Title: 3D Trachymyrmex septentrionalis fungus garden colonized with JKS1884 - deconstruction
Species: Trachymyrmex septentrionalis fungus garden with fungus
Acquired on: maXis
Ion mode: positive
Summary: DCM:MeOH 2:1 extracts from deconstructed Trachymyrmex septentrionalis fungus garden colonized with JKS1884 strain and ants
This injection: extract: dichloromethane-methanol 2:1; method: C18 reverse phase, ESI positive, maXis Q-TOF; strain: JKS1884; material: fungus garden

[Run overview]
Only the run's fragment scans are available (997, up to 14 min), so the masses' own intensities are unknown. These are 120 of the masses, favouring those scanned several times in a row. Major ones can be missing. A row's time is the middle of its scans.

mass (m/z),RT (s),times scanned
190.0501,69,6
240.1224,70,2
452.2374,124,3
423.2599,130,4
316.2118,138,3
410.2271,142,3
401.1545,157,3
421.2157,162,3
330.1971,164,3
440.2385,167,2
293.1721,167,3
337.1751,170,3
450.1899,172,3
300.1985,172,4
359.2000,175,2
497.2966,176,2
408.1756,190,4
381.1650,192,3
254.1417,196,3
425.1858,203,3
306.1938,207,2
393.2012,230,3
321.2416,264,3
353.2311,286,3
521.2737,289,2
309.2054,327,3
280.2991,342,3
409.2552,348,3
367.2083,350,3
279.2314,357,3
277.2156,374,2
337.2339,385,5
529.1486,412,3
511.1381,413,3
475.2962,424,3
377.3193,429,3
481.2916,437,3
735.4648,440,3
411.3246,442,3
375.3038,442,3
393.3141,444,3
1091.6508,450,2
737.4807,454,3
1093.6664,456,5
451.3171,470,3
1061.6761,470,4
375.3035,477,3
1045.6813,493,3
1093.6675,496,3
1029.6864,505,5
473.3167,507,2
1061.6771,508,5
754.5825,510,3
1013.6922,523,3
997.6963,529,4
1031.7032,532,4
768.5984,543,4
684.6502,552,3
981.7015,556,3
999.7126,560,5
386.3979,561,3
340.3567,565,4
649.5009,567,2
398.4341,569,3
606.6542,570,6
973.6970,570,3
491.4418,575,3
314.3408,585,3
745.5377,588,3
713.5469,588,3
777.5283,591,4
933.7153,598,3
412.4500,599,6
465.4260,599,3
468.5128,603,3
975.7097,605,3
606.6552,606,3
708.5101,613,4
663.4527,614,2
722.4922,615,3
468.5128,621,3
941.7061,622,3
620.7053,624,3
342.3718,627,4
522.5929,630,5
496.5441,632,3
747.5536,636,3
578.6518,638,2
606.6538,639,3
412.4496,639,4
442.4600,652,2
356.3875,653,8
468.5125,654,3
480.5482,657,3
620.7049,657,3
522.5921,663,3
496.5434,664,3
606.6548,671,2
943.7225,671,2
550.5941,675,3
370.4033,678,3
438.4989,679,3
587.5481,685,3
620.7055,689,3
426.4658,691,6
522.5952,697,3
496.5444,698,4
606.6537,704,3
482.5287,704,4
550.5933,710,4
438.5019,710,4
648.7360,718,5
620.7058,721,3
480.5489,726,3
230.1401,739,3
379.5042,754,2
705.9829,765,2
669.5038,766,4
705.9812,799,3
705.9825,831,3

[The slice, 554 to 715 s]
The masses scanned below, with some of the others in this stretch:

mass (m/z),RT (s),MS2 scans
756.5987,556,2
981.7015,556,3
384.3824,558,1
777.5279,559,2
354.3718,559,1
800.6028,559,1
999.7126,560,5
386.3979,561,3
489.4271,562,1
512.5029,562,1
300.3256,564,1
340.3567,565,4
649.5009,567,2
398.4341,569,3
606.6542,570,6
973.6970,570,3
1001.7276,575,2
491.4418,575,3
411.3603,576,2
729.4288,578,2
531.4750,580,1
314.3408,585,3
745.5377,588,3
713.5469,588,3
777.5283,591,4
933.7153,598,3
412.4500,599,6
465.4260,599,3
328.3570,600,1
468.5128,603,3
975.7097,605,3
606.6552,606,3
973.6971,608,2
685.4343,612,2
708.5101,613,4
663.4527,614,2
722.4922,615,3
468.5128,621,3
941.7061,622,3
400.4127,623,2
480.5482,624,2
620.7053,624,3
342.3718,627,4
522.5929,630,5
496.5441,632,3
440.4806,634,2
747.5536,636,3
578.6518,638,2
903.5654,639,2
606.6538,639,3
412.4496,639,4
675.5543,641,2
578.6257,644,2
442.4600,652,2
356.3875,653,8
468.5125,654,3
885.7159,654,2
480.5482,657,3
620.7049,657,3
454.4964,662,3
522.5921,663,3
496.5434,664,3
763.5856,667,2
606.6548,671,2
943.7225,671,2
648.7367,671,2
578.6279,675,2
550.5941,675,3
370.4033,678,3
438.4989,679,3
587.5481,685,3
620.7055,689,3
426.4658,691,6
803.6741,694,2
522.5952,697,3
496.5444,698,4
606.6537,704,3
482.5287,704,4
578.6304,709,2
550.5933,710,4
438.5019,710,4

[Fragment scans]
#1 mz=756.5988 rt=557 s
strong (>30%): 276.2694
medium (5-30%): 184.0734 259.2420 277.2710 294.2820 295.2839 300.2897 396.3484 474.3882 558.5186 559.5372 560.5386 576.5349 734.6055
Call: Likely formula C43H81NO9 ([M+H]+, ion C43H82NO9+). Class: Sphingolipids.
Peaks:
m/z 259.2420 C19H31+
m/z 276.2694 C19H34N+
m/z 300.2897 C18H38NO2+
m/z 396.3484 C24H46NO3+
m/z 558.5186 C41H66+•
m/z 560.5386 C37H70NO2+
m/z 576.5349 C37H70NO3+

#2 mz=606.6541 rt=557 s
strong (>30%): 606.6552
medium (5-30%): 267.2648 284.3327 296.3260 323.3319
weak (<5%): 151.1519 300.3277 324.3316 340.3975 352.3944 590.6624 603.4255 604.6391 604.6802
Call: Not annotated.

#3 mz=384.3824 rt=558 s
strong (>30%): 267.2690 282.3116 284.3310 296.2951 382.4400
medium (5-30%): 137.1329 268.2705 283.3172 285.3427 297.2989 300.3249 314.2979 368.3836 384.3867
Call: Best ion formula, uncertain: C24H50NO2+. This scan alone may not settle the call.

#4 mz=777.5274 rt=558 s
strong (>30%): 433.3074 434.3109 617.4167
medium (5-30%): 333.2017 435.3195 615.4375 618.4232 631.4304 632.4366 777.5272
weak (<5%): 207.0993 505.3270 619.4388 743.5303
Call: Best ion formula, uncertain: C43H78KO9+. This ion alone may not settle the call.
Peaks:
m/z 433.3074 C25H46KO3+
m/z 615.4375 C36H64KO5+
m/z 617.4167 C35H62KO6+
m/z 777.5272 C43H78KO9+ precursor

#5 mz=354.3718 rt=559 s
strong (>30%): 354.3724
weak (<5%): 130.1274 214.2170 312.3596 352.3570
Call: Likely formula C23H47NO ([M+H]+, ion C23H48NO+).

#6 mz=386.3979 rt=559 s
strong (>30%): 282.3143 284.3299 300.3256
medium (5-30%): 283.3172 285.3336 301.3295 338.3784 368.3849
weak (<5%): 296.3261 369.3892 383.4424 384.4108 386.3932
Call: Best ion formula, uncertain: C24H52NO2+. This ion alone may not settle the call.

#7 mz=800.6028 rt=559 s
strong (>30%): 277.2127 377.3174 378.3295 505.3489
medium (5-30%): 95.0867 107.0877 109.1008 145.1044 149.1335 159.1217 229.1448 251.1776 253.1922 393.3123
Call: Fragments with one fitting formula: 149.1335 C11H17+, 109.1008 C8H13+.

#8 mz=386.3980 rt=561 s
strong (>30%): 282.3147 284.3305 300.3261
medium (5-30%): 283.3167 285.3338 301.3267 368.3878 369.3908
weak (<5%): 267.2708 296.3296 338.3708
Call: Likely formula C24H51NO2 ([M+H]+, ion C24H52NO2+).
Peaks:
m/z 282.3147 C19H40N+
m/z 284.3305 C19H42N+
m/z 300.3261 C19H42NO+
m/z 368.3878 C24H50NO+

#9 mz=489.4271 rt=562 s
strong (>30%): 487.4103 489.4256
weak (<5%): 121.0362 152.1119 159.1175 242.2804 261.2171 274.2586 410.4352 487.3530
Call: Best ion formula, uncertain: C30H58NaO3+. This ion alone may not settle the call.

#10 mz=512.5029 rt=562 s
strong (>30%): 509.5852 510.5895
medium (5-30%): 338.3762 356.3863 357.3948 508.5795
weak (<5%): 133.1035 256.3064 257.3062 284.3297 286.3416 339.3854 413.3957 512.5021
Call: Composition C32H66NO3+; not identified further. This scan alone may not settle the call. Much of the strong signal is not assigned to this ion.

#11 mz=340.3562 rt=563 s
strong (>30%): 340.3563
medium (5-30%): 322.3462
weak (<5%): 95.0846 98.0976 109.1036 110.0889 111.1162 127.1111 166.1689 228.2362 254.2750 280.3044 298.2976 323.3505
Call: Best ion formula, uncertain: C22H46NO+.
Peaks:
m/z 98.0976 C6H12N+
m/z 111.1162 C8H15+
m/z 127.1111 C8H15O+
m/z 322.3462 C22H44N+

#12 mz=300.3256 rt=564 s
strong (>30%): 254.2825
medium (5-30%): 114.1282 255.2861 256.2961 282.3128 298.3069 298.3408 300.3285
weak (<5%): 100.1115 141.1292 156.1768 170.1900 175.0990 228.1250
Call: Best ion formula, uncertain: C19H42NO+. May be an in-source fragment.

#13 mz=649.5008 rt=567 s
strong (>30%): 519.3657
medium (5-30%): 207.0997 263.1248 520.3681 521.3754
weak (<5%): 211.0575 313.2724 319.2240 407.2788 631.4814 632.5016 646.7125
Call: Best ion formula, uncertain: C37H70NaO7+. This scan alone may not settle the call.
Peaks:
m/z 207.0997 C10H16NaO3+
m/z 263.1248 C13H20NaO4+
m/z 519.3657 C29H52NaO6+

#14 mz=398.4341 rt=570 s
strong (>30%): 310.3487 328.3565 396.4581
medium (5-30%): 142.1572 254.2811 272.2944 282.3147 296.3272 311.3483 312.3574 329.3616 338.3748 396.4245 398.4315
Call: Best ion formula, uncertain: C26H56NO+. This scan alone may not settle the call.
Peaks:
m/z 272.2944 C17H38NO+
m/z 282.3147 C19H40N+
m/z 310.3487 C21H44N+
m/z 328.3565 C21H46NO+

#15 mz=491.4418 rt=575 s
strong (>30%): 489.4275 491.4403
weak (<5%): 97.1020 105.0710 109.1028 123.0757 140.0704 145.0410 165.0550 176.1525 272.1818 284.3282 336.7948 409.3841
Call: Fragments with one fitting formula: 105.0710 C8H9+, 97.1020 C7H13+.

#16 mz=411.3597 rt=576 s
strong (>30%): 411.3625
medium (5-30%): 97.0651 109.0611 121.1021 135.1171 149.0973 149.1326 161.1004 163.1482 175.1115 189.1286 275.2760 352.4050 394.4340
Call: Composition C29H47O+; not identified further. This scan alone may not settle the call.

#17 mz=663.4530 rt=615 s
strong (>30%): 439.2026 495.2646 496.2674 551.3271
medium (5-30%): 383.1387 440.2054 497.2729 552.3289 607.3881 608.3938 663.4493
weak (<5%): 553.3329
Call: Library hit: Tris(2,4-di-tert-butylphenyl)phosphate; C42H63O4P; [M+H]+; CC(C)(C)c1ccc(OP(=O)(Oc2ccc(C(C)(C)C)cc2C(C)(C)C)Oc2ccc(C(C)(C)C)cc2C(C)(C)C)c(C(C)(C)C)c1. (Organic phosphoric acids and derivatives).
Peaks:
m/z 439.2026 C26H32O4P+
m/z 495.2646 C30H40O4P+
m/z 551.3271 C34H48O4P+
m/z 663.4493 C42H64O4P+ precursor

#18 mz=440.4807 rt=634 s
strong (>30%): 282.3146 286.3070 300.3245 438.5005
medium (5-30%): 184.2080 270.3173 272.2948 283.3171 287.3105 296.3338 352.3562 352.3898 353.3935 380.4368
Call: Best ion formula, uncertain: C29H62NO+. This scan alone may not settle the call.

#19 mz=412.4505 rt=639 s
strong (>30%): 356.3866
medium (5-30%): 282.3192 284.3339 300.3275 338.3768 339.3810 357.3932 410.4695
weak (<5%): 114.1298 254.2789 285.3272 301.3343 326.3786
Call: Composition C27H58NO+; not identified further. This scan alone may not settle the call.

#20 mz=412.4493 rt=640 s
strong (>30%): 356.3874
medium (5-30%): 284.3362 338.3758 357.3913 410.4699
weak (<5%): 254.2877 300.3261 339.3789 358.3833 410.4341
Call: Best ion formula, uncertain: C27H58NO+. This scan alone may not settle the call.
Peaks:
m/z 300.3261 C19H42NO+
m/z 356.3874 C23H50NO+

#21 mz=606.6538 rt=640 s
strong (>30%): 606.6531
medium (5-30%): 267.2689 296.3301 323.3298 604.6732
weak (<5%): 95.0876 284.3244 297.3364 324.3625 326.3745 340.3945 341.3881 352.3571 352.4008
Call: Tentative formulas, best first: C41H84NO+, score 0.53. Assuming C41H84NO+: fragments: 352.3571 C23H46NO+, 340.3945 C23H50N+, 324.3625 C22H46N+, 323.3298 C22H43O+, 296.3301 C20H42N+, 267.2689 C18H35O+.

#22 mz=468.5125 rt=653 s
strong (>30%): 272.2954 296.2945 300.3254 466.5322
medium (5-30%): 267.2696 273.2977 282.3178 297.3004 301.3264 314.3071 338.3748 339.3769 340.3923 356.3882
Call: Best ion formula, uncertain: C31H66NO+. This scan alone may not settle the call.
Peaks:
m/z 272.2954 C17H38NO+
m/z 300.3254 C19H42NO+
m/z 356.3882 C23H50NO+

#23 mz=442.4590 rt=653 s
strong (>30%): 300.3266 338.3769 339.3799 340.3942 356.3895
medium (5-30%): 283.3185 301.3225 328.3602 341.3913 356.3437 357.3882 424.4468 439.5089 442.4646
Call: Best ion formula, uncertain: C28H60NO2+. This scan alone may not settle the call.
Peaks:
m/z 300.3266 C19H42NO+
m/z 338.3769 C23H48N+
m/z 340.3942 C23H50N+
m/z 356.3895 C23H50NO+
m/z 442.4646 C28H60NO2+ precursor

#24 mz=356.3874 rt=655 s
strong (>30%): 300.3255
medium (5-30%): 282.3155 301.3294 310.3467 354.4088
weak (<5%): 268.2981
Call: Tentative formulas, best first: C23H50NO+, score 0.83. The first would be C23H49NO as [M+H]+. Assuming C23H50NO+: assigned product ions: 310.3467 C21H44N+, 300.3255 C19H42NO+, 282.3155 C19H40N+. Precursor loses C4H8 to 300.3255.

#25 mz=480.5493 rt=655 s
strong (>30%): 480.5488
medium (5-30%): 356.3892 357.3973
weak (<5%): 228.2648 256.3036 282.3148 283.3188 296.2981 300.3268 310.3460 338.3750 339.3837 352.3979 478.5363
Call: Best ion formula, uncertain: C33H70N+.

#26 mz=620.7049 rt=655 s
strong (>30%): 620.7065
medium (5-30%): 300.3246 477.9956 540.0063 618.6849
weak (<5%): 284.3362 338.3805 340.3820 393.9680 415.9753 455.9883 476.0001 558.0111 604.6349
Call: Likely inorganic or metal-containing ion. This scan alone may not settle the call.

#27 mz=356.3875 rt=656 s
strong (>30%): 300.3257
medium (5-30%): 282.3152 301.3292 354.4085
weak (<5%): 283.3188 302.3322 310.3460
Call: Tentative formulas, best first: C23H50NO+, score 0.70. The first would be C23H49NO as [M+H]+. Assuming C23H50NO+: fragments: 300.3257 C19H42NO+, 282.3152 C19H40N+. Precursor loses C4H8 to 300.3257.

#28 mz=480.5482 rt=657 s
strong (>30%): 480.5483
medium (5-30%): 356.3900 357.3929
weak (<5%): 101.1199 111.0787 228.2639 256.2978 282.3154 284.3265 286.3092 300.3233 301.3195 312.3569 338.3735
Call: Best ion formula, uncertain: C33H70N+. This scan alone may not settle the call.

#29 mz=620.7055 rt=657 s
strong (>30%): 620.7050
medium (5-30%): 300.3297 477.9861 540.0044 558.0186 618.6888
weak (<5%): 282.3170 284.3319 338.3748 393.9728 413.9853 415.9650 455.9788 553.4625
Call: Likely inorganic or metal-containing ion. This scan alone may not settle the call.

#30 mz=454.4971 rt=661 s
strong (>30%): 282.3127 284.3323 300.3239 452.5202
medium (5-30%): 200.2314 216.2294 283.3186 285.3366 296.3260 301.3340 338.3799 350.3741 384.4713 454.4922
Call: Best ion formula, uncertain: C30H64NO+. This scan alone may not settle the call.

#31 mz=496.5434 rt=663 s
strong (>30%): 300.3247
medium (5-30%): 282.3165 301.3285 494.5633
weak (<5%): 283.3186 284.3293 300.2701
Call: Best ion formula, uncertain: C33H70NO+. This scan alone may not settle the call.

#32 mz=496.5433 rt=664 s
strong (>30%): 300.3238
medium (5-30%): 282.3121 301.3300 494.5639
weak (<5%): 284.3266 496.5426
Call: Best ion formula, uncertain: C33H70NO+. This scan alone may not settle the call.

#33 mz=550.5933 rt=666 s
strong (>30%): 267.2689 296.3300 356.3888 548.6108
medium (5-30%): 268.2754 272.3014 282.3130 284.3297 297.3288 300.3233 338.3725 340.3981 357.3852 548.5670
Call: Best ion formula, uncertain: C37H76NO+. This scan alone may not settle the call.

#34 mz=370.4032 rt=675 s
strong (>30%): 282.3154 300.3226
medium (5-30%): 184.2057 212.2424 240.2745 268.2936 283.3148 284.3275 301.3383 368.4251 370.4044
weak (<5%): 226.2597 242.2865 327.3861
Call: Best ion formula, uncertain: C24H52NO+. This scan alone may not settle the call.
Peaks:
m/z 184.2057 C12H26N+
m/z 282.3154 C19H40N+
m/z 370.4044 C24H52NO+ precursor

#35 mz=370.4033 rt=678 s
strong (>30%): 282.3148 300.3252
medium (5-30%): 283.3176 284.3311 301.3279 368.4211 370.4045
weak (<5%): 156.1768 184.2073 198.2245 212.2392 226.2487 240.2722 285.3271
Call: Best ion formula, uncertain: C24H52NO+. This scan alone may not settle the call.
Peaks:
m/z 282.3148 C19H40N+
m/z 284.3311 C19H42N+
m/z 300.3252 C19H42NO+
m/z 370.4045 C24H52NO+ precursor

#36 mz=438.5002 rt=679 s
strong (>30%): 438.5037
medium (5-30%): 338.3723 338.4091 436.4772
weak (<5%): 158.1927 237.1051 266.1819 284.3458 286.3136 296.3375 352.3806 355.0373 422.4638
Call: Best ion formula, uncertain: C30H64N+. This scan alone may not settle the call.

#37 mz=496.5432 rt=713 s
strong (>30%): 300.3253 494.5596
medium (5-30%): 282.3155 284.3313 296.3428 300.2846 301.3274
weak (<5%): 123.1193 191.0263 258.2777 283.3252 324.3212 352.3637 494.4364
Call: Composition C33H70NO+; not identified further.
Peaks:
m/z 282.3155 C19H40N+
m/z 284.3313 C19H42N+
m/z 300.3253 C19H42NO+

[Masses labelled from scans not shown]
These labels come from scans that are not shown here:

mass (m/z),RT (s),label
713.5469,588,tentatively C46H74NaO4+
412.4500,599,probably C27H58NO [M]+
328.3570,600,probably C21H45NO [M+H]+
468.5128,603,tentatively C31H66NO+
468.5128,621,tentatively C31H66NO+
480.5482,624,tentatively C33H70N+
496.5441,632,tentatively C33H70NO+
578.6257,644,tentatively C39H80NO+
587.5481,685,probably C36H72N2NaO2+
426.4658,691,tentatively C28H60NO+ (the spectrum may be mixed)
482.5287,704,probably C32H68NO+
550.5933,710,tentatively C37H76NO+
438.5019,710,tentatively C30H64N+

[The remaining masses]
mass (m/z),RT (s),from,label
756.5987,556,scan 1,probably C43H81NO9 [M+H]+
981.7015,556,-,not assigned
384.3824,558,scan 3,tentatively C24H50NO2+
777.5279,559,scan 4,tentatively C43H78KO9+
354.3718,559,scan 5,probably C23H47NO [M+H]+
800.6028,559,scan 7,not assigned
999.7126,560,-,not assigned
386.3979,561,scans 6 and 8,probably C24H51NO2 [M+H]+
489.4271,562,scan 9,tentatively C30H58NaO3+
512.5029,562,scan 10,probably C32H66NO3+ (the spectrum may be mixed)
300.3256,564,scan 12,tentatively C19H42NO+
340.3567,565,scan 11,tentatively C22H46NO+
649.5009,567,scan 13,tentatively C37H70NaO7+
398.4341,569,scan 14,tentatively C26H56NO+
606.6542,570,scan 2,not assigned
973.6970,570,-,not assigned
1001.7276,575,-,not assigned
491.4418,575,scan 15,not assigned
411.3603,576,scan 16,probably C29H47O+
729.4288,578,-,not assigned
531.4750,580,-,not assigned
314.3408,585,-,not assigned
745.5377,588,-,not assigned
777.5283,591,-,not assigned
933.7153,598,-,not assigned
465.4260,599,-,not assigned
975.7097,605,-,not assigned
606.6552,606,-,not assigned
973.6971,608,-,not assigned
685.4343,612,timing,"probably [M+Na]+ of the molecule that gives 663.4527 (putatively Tris(2,4-di-tert-butylphenyl)phosphate), usually a lab contaminant"
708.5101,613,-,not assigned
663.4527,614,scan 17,"putatively Tris(2,4-di-tert-butylphenyl)phosphate, C42H63O4P [M+H]+, usually a lab contaminant"
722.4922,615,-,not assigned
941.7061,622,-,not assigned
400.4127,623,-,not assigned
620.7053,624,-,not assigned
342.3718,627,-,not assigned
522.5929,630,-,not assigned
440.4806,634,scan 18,tentatively C29H62NO+
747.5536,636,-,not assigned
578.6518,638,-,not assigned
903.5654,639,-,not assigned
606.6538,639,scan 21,not assigned
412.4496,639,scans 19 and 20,probably C27H58NO+
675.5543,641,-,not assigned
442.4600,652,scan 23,tentatively C28H60NO2+
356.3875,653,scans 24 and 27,not assigned
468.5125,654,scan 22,tentatively C31H66NO+
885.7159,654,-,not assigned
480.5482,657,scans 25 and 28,tentatively C33H70N+
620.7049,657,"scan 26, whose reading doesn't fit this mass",not assigned
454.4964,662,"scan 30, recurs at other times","tentatively C30H64NO+ (perhaps background, or a peak's tail)"
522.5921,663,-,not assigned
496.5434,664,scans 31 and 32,tentatively C33H70NO+
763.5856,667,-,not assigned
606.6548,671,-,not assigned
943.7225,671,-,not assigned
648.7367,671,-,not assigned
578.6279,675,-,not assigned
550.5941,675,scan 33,tentatively C37H76NO+
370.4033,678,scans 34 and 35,tentatively C24H52NO+
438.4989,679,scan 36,tentatively C30H64N+
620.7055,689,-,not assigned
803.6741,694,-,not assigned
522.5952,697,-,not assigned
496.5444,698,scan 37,C33H70NO+
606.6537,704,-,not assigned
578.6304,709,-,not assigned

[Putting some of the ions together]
- At 614 s, 2 masses probably come from one molecule, putatively Tris(2,4-di-tert-butylphenyl)phosphate (C42H63O4P), usually a lab contaminant: 663.4527 [M+H]+ and 685.4343 [M+Na]+.